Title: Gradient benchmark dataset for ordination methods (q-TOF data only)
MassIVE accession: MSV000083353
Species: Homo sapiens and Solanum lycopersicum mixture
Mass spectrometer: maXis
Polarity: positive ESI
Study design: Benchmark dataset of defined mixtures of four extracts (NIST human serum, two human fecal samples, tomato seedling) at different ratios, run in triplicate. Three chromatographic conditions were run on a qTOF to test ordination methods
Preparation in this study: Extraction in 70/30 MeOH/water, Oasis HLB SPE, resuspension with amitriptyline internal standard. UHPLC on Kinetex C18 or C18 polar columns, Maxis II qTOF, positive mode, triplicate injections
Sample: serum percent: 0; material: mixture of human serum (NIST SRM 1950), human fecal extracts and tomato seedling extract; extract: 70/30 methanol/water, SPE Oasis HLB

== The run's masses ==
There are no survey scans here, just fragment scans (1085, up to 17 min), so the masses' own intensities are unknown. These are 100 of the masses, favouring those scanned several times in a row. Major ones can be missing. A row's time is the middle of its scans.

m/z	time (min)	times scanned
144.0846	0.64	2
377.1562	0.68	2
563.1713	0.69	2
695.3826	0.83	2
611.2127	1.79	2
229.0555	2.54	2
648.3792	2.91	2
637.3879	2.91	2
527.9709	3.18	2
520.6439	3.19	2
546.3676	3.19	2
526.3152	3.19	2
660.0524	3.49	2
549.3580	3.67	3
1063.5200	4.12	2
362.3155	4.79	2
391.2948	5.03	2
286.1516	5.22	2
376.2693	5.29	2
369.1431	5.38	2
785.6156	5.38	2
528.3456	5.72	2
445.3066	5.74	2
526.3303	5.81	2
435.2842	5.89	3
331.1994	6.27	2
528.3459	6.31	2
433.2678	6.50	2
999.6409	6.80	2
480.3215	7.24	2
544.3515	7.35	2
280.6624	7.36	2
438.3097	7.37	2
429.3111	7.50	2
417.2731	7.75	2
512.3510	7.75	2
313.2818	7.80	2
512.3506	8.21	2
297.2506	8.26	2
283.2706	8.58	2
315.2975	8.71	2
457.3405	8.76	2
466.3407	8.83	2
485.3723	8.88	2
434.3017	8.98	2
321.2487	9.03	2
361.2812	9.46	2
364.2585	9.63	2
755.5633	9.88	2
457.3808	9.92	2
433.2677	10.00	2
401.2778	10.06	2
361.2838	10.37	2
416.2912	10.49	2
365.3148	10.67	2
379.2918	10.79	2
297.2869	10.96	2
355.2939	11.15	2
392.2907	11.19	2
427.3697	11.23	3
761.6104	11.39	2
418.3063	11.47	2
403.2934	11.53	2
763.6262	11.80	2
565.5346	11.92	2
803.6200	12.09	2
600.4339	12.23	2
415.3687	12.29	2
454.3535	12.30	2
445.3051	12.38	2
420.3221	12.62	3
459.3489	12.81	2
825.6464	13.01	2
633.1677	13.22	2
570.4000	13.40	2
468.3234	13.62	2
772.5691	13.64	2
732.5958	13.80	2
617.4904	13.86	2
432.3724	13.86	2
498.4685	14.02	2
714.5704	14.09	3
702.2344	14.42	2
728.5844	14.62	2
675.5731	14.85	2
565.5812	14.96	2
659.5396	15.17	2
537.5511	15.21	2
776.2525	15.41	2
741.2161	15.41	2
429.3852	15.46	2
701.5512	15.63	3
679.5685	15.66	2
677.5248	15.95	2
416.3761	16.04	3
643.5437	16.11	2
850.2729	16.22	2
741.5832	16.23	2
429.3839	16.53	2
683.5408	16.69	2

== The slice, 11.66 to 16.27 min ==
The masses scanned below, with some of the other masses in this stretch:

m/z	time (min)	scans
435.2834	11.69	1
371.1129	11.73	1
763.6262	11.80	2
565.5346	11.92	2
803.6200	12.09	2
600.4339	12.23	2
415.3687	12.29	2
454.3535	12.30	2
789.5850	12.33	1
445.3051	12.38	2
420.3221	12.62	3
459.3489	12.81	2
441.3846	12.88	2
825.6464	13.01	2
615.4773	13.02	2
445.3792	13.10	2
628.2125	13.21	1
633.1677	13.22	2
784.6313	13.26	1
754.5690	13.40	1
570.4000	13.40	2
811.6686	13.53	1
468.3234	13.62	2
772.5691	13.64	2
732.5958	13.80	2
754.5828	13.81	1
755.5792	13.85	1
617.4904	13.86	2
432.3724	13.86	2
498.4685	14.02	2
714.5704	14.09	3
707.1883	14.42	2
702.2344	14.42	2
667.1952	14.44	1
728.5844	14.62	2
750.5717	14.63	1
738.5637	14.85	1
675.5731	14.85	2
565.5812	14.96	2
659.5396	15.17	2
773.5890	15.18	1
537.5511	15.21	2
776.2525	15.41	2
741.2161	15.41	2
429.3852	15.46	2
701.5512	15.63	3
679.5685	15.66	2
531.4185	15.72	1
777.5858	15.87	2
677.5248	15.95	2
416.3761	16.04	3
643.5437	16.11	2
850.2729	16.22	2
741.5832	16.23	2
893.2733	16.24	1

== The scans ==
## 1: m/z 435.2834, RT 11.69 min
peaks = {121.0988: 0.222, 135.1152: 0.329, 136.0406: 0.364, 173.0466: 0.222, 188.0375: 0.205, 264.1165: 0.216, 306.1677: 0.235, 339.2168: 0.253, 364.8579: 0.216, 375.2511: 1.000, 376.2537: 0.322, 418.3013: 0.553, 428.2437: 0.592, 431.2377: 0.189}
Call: Ion formula probably C27H40NaO3+. This ion alone may not settle the call.

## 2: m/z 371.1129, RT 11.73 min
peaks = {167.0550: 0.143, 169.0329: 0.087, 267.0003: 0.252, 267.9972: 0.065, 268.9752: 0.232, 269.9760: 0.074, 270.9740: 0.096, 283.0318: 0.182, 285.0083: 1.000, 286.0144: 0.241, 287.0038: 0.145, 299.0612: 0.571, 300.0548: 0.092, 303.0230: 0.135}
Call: Reads as siloxane background ion. (p = 0.95)

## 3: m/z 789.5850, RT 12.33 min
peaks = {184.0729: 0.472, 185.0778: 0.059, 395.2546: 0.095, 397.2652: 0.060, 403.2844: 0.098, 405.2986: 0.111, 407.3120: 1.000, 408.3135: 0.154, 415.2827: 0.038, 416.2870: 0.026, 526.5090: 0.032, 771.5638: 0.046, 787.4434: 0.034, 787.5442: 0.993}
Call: Ion formula probably C46H82N2O6P+.

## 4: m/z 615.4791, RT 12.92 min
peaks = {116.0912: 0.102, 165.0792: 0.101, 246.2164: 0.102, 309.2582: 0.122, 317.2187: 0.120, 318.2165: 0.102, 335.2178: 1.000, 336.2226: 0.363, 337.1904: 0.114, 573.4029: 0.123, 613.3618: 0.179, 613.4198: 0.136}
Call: Ion formula probably C39H65O5+.

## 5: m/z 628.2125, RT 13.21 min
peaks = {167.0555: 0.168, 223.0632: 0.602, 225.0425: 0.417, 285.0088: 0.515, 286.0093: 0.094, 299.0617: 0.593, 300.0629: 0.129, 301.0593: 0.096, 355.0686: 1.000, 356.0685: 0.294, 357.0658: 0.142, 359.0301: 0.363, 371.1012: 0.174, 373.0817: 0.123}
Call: Reads as siloxane background ion. (p = 0.95)

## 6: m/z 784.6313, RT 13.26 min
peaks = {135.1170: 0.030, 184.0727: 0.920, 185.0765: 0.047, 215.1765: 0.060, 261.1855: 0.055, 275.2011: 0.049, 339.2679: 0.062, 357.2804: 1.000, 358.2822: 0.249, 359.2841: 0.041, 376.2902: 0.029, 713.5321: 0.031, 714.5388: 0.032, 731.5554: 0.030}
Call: Ion formula probably C45H87NO7P+. (p = 0.65).
Annotated peaks:
357.2804 C24H37O2+
275.2011 C18H27O2+
261.1855 C17H25O2+
184.0727 C5H15NO4P+

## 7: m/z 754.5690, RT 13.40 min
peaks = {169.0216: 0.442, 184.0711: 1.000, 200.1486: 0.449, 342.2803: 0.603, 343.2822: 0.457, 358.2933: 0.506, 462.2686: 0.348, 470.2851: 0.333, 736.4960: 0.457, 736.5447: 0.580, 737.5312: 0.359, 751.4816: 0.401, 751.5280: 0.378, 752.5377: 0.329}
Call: Ion formula probably C41H82NNaO7P+. This ion alone may not settle the call.

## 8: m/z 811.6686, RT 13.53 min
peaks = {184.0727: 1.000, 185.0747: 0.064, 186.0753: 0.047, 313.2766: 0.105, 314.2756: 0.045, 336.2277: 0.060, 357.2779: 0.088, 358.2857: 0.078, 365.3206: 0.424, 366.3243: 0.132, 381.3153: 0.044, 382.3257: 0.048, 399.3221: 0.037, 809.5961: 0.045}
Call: Ion formula probably C47H92N2O6P+. (p = 0.64).
Annotated peaks:
336.2277 C16H35NO4P+
184.0727 C5H15NO4P+

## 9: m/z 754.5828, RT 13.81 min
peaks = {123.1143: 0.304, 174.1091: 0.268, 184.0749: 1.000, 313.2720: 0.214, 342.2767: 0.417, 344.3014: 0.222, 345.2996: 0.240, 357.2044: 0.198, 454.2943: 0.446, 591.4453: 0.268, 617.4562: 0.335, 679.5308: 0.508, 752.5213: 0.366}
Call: Ion formula probably C43H81NO7P+.
Annotated peaks:
617.4562 C34H66O7P+
454.2943 C21H45NO7P+
345.2996 C20H41O4+
342.2767 C23H36NO+
313.2720 C19H37O3+

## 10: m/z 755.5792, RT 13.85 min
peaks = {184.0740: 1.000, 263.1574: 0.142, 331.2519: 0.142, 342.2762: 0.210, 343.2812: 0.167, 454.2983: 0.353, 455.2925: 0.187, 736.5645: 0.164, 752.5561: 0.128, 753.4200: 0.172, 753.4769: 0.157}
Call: Ion formula probably C43H81NO7P+.

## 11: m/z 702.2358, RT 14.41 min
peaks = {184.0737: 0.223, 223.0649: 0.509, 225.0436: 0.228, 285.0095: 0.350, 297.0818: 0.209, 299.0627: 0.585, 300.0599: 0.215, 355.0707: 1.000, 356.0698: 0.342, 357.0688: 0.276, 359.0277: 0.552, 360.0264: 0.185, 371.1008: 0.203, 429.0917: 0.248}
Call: Reads as siloxane background ion. (p = 0.95)

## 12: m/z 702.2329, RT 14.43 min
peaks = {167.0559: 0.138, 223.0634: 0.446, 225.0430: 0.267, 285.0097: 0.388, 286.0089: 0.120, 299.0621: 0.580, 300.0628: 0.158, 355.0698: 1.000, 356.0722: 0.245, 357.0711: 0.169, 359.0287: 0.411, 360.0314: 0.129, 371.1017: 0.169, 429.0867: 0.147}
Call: Reads as siloxane background ion. (p = 0.95)

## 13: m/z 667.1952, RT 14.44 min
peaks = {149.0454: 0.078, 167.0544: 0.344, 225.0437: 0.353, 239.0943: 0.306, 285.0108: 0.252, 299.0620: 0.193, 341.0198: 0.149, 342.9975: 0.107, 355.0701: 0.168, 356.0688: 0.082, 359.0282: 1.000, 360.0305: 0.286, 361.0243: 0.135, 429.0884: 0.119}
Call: Reads as siloxane background ion. (p = 0.95)

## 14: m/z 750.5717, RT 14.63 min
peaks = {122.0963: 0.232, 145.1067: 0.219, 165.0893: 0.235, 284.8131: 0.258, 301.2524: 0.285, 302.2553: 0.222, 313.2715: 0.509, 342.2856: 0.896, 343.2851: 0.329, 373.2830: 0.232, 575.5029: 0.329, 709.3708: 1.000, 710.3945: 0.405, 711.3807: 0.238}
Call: Ion formula probably C40H81NO9P+. A better scan would help confirm this.

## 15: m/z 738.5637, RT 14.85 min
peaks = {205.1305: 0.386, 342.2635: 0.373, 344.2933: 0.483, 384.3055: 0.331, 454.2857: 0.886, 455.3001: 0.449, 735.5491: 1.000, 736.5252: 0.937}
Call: Ion formula probably C44H77NNaO6+. This ion alone may not settle the call.

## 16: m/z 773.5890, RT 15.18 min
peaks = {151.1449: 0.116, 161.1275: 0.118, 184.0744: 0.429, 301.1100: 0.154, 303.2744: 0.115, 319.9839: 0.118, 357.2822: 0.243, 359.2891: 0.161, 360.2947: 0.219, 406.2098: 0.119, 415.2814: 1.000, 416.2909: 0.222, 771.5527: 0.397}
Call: Tentatively the lipid PC 34:3 (C42H78NO8P, [M+NH4]+). A better scan would help confirm this. (p = 0.65).
Annotated peaks:
357.2822 C24H37O2+
161.1275 C7H17N2O2+

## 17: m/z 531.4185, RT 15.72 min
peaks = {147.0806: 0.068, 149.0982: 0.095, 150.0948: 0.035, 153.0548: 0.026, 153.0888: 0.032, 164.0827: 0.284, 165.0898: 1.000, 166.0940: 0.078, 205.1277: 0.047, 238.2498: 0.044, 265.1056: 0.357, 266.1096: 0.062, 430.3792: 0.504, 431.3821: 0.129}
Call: Ion formula probably C32H60KO3+. This ion alone may not settle the call.

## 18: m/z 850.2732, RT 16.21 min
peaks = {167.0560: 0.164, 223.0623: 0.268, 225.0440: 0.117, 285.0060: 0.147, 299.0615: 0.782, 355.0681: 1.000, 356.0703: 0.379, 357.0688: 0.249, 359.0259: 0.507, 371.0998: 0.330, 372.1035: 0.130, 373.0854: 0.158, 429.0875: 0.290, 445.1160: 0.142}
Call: Reads as siloxane background ion. (p = 0.95)

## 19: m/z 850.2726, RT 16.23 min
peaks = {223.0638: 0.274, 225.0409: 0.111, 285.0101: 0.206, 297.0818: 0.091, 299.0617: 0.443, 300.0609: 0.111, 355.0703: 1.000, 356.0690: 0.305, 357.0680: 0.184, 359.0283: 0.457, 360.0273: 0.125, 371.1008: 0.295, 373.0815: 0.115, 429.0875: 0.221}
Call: Reads as siloxane background ion. (p = 0.95)

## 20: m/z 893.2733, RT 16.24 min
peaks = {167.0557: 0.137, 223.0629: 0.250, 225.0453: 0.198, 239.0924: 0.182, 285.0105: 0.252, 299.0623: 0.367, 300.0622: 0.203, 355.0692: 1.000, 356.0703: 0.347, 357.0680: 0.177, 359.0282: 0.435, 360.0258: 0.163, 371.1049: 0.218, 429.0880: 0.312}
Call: Reads as siloxane background ion. (p = 0.95)

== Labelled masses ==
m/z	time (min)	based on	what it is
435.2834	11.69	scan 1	tentatively C27H40NaO3+
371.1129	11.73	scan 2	probably a siloxane background ion
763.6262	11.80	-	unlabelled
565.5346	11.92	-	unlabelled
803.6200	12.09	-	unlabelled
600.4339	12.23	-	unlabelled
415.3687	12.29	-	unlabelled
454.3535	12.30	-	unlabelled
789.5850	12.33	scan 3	tentatively C46H82N2O6P+
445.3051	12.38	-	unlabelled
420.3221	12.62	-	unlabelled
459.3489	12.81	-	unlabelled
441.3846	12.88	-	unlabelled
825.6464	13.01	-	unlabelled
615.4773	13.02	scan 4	perhaps an isotope peak of C39H65O5+
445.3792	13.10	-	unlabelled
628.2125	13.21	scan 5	probably a siloxane background ion
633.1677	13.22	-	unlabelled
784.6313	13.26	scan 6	tentatively C45H87NO7P+
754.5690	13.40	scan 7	tentatively C41H82NNaO7P+
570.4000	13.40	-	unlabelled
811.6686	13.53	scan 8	tentatively C47H92N2O6P+
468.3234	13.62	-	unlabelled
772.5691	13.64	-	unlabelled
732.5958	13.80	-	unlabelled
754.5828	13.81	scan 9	tentatively C43H81NO7P+
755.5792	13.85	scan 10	perhaps an isotope peak of C43H81NO7P+
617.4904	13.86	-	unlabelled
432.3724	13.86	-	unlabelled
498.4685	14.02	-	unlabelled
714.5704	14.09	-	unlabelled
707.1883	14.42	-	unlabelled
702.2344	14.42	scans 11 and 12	probably a siloxane background ion
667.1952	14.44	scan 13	probably a siloxane background ion
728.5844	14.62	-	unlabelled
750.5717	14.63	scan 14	tentatively C40H81NO9P+
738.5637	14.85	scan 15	tentatively C44H77NNaO6+
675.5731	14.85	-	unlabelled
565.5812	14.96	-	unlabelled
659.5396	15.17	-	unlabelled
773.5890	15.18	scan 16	tentatively PC 34:3, C42H78NO8P [M+NH4]+
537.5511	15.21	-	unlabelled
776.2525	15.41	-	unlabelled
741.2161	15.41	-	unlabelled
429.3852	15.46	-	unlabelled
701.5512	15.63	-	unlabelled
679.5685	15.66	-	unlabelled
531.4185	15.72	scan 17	tentatively C32H60KO3+
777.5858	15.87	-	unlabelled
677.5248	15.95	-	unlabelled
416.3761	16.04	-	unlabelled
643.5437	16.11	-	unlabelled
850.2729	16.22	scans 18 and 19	probably a siloxane background ion
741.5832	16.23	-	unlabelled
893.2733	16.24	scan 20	probably a siloxane background ion